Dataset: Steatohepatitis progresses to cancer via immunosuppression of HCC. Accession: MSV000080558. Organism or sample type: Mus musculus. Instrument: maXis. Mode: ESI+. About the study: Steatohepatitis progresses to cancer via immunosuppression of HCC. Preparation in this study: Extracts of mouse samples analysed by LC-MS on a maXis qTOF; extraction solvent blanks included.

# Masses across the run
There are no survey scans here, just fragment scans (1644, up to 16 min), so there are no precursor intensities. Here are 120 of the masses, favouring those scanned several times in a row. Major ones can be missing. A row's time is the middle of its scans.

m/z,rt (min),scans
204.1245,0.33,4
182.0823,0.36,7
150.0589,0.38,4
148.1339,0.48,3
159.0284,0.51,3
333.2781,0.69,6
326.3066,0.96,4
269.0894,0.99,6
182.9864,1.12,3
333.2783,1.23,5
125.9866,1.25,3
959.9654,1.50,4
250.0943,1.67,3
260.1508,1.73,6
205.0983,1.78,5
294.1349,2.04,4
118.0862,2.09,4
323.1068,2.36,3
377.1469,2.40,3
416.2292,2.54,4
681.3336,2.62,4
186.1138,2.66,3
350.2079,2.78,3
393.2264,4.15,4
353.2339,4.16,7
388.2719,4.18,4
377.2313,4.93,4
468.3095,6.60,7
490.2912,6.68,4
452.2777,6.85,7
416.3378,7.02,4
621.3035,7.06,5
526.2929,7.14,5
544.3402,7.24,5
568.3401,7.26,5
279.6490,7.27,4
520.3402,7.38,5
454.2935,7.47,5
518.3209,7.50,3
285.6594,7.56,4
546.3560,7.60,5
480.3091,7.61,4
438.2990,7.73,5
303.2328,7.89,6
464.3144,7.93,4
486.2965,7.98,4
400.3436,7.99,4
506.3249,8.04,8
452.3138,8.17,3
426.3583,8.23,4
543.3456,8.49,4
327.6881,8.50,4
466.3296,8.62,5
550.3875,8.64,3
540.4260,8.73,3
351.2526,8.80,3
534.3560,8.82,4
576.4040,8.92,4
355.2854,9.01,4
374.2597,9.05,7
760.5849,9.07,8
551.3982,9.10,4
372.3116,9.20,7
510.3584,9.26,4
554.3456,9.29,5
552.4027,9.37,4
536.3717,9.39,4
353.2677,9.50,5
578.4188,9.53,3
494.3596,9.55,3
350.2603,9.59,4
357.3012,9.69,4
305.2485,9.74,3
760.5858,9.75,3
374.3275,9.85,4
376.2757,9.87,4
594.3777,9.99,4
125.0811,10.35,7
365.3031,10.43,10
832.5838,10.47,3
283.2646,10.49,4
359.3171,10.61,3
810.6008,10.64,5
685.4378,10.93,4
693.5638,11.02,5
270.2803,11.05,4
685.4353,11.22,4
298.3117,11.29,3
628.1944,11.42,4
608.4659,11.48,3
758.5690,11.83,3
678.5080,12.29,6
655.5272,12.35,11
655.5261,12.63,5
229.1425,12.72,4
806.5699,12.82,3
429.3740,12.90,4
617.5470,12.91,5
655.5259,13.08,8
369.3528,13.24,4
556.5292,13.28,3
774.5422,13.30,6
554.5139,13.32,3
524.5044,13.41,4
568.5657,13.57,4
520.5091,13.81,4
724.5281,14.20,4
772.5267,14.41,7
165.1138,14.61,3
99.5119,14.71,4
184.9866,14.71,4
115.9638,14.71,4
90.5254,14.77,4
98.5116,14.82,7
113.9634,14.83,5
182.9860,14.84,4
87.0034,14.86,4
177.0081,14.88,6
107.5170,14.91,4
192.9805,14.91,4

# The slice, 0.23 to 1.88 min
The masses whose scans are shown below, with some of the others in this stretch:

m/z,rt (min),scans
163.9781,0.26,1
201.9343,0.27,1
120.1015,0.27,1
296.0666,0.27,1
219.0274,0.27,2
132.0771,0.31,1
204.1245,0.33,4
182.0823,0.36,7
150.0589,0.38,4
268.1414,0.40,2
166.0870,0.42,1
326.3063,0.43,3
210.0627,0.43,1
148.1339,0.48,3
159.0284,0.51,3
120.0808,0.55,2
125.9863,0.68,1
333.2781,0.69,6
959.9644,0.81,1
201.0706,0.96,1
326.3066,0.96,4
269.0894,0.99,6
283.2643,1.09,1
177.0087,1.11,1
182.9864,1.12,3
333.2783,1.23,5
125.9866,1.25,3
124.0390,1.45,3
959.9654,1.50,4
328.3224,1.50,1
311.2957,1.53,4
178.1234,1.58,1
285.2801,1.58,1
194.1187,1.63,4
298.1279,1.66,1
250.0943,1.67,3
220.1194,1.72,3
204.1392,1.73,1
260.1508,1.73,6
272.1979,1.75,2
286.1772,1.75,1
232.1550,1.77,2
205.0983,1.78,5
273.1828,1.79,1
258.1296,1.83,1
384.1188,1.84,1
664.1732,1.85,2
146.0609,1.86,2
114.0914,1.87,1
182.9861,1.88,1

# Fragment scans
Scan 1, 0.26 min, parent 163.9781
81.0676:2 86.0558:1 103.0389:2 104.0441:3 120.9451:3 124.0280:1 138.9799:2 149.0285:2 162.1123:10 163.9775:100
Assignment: Tentative composition C4H4Cl2N3+.

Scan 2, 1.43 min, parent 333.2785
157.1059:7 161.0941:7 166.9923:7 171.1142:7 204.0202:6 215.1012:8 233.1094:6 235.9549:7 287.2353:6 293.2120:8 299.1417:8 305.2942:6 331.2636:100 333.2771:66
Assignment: Tentative composition C22H37O2+.

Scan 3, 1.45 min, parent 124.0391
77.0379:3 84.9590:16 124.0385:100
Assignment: Tentative composition C6H6NO2+. This scan alone may not settle the call.

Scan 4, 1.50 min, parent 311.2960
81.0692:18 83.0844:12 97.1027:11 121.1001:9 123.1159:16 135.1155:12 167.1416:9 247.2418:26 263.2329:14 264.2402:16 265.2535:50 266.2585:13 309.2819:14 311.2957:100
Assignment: Composition C20H39O2+; not identified further. This scan alone may not settle the call.

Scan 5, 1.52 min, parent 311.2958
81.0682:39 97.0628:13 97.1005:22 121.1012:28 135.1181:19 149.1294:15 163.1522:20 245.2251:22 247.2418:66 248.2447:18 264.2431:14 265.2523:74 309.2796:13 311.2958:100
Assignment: Likely the lipid FA 18:1 ethyl ester (C20H38O2, [M+H]+). This scan alone may not settle the call.
Annotated peaks:
- 97.1005 = C7H13+
- 121.1012 = C9H13+
- 135.1181 = C10H15+
- 247.2418 = C18H31+
- 265.2523 = C18H33O+ loss of C2H6O
- 311.2958 = C20H39O2+ precursor

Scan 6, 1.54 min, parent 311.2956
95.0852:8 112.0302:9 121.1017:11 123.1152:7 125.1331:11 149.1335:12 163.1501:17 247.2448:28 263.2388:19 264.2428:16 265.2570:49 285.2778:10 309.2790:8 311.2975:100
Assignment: Composition C20H39O2+; not identified further. This scan alone may not settle the call.

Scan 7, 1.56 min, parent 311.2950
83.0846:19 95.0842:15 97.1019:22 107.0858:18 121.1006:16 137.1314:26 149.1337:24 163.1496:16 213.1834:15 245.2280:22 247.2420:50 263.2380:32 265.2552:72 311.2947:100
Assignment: Composition C20H39O2+; not identified further.
Annotated peaks:
- 97.1019 = C7H13+
- 107.0858 = C8H11+
- 121.1006 = C9H13+
- 149.1337 = C11H17+
- 245.2280 = C18H29+
- 247.2420 = C18H31+
- 263.2380 = C18H31O+
- 311.2947 = C20H39O2+ precursor

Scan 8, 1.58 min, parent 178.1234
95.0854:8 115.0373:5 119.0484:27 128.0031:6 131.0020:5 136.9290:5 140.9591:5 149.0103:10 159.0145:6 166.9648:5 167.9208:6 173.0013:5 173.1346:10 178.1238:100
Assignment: Tentative composition C11H16NO+.

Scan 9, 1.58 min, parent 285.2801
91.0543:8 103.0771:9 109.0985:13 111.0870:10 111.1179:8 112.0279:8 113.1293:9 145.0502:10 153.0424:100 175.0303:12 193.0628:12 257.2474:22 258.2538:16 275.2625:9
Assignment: Tentative composition C18H37O2+. Much of the strong signal is not assigned to this ion.

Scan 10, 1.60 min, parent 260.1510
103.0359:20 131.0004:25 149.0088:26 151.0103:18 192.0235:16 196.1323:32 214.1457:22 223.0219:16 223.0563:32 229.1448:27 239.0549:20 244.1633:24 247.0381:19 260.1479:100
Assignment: Tentative composition C12H22NO5+. This scan alone may not settle the call. Much of the strong signal is not assigned to this ion.

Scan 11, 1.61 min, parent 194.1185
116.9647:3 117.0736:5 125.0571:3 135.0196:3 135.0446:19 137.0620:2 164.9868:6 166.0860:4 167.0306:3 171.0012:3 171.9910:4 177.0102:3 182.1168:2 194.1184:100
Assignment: Tentative composition C11H16NO2+.

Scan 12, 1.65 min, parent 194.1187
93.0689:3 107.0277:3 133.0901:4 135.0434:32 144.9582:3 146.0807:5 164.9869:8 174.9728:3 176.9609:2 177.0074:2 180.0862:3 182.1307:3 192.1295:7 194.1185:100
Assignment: Composition C11H16NO2+; not identified further. This scan alone may not settle the call.
Annotated peaks:
- 135.0434 = C8H7O2+ loss of C3H9N
- 194.1185 = C11H16NO2+ precursor

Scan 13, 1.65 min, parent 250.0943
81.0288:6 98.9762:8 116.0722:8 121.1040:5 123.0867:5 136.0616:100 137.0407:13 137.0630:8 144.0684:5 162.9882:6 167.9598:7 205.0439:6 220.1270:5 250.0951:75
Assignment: Tentative composition C10H12N5O3+. This ion alone may not settle the call.
Annotated peaks:
- 136.0616 = C5H6N5+
- 250.0951 = C10H12N5O3+ precursor

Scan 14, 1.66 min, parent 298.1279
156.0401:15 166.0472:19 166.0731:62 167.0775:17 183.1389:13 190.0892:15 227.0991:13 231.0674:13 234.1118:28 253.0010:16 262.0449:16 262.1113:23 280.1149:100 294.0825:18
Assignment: Composition C14H20NO6+; not identified further. This scan alone may not settle the call.

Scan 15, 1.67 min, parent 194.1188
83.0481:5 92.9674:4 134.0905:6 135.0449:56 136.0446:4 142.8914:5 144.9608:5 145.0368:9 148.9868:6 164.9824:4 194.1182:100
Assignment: Composition C11H16NO2+; not identified further. This scan alone may not settle the call.
Annotated peaks:
- 135.0449 = C8H7O2+ loss of C3H9N
- 194.1182 = C11H16NO2+ precursor

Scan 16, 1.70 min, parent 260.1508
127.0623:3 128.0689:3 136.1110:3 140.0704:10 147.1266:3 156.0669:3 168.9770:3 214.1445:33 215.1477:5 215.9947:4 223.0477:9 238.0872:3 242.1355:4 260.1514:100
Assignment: Likely formula C12H21NO5 ([M+H]+, ion C12H22NO5+). This scan alone may not settle the call.
Annotated peaks:
- 140.0704 = C7H10NO2+
- 156.0669 = C7H10NO3+
- 214.1445 = C11H20NO3+ loss of CH2O2
- 260.1514 = C12H22NO5+ precursor

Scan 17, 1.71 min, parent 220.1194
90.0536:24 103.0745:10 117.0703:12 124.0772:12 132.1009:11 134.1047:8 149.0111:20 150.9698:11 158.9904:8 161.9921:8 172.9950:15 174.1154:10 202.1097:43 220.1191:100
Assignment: Composition C9H18NO5+; not identified further. This scan alone may not settle the call.

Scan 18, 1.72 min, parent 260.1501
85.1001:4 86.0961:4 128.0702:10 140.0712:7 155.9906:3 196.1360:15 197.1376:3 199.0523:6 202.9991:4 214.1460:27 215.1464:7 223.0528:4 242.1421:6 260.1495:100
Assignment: Likely formula C12H21NO5 ([M+H]+, ion C12H22NO5+).

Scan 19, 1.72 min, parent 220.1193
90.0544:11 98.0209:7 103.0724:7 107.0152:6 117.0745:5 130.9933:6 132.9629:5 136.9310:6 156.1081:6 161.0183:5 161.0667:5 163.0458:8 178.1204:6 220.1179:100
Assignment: [M+H]+ of C9H17NO5; a weak lead is pantothenic acid, CC(C)(CO)C(O)C(=O)NCCC(=O)O or something close to it.

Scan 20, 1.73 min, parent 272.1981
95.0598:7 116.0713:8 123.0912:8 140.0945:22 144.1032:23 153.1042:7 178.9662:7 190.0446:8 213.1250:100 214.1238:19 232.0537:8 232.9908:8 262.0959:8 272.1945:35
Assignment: Neutral losses: C3H9N to 213.1250. Low-mass fragments fit 144.1032 C7H14NO2+, 123.0912 C7H11N2+, 116.0713 C5H10NO2+, 95.0598 C5H7N2+. Ranked ion formulas (unconfirmed): C13H26N3O3+, score 0.10.

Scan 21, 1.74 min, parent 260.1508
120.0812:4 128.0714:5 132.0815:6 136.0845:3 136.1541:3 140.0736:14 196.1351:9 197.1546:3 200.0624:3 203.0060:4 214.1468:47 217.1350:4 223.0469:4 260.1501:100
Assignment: Tentative composition C12H22NO5+. This scan alone may not settle the call.

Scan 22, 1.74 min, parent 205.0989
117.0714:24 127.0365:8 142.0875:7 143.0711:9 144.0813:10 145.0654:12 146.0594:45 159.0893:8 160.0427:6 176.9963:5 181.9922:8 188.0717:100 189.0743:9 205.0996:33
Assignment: Neutral losses: NH3 to 188.0717. Low-mass fragments fit 144.0813 C10H10N+.

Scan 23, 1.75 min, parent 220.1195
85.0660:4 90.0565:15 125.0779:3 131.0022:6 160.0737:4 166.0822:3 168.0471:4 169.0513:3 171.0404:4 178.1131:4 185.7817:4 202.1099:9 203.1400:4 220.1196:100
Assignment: Composition C9H18NO5+; not identified further. This scan alone may not settle the call.

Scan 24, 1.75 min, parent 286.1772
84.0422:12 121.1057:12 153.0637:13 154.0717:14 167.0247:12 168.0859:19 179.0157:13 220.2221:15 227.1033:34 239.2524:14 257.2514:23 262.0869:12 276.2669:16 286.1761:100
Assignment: Tentative composition C13H24N3O4+. This scan alone may not settle the call. Much of the strong signal is not assigned to this ion.

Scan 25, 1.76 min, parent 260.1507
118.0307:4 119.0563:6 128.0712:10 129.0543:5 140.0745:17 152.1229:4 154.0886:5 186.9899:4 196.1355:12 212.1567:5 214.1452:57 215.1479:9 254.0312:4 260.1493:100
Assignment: Likely formula C12H21NO5 ([M+H]+, ion C12H22NO5+). Likely class: Carboxylic acids and derivatives.
Annotated peaks:
- 128.0712 = C6H10NO2+
- 129.0543 = C6H9O3+
- 214.1452 = C11H20NO3+ loss of CH2O2
- 260.1493 = C12H22NO5+ precursor

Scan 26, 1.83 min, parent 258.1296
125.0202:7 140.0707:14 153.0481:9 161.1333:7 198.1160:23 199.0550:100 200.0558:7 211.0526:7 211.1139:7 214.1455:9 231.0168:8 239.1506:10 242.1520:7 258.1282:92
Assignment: No annotation.

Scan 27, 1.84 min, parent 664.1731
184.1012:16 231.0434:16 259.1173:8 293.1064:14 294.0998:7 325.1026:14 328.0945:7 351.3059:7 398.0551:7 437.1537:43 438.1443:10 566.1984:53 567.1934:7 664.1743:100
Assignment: Neutral losses: H3PO4 to 566.1984.

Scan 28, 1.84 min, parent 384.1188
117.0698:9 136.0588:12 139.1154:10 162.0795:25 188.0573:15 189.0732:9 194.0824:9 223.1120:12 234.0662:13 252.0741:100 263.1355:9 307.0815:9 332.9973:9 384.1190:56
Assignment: Low-mass fragments fit 117.0698 C9H9+.

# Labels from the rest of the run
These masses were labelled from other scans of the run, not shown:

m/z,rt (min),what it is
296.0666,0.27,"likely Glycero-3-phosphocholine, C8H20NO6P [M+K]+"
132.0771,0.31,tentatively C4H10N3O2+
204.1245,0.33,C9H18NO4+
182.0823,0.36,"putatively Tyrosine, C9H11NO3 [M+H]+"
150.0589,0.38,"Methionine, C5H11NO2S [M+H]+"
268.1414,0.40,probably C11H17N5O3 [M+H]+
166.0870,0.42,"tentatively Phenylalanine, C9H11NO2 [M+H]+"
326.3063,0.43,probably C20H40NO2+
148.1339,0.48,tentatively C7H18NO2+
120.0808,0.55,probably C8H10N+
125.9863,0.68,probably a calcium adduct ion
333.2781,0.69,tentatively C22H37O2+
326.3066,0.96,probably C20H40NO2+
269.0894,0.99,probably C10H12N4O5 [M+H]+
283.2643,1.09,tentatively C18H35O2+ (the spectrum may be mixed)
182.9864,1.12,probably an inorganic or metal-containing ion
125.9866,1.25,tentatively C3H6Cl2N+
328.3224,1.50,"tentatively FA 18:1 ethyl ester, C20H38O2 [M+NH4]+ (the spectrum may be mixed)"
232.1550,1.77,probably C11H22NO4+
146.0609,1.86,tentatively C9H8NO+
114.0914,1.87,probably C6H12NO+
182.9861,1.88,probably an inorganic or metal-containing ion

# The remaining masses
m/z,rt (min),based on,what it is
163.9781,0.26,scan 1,tentatively C4H4Cl2N3+
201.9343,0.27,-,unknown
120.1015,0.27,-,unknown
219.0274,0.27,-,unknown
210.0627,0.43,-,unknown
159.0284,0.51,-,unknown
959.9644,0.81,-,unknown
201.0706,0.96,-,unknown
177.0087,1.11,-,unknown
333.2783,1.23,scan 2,tentatively C22H37O2+
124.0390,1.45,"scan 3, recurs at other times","tentatively C6H6NO2+ (perhaps background, or a peak's tail)"
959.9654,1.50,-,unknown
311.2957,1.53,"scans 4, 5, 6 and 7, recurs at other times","likely FA 18:1 ethyl ester, C20H38O2 [M+H]+ (perhaps background, or a peak's tail)"
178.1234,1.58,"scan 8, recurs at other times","tentatively C11H16NO+ (perhaps background, or a peak's tail)"
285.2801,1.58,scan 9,tentatively C18H37O2+ (the spectrum may be mixed)
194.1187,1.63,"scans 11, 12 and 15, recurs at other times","tentatively C11H16NO2+ (perhaps background, or a peak's tail)"
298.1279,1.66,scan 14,probably C14H20NO6+
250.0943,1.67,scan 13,tentatively C10H12N5O3+
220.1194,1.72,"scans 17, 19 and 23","tentatively pantothenic acid or an isomer, C9H17NO5 [M+H]+"
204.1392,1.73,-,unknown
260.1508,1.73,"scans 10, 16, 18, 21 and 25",probably C12H21NO5 [M+H]+
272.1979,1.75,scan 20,unknown
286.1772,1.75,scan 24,tentatively C13H24N3O4+ (the spectrum may be mixed)
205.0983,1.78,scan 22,unknown
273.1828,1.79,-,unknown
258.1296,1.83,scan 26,unknown
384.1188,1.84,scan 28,unknown
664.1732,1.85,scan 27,unknown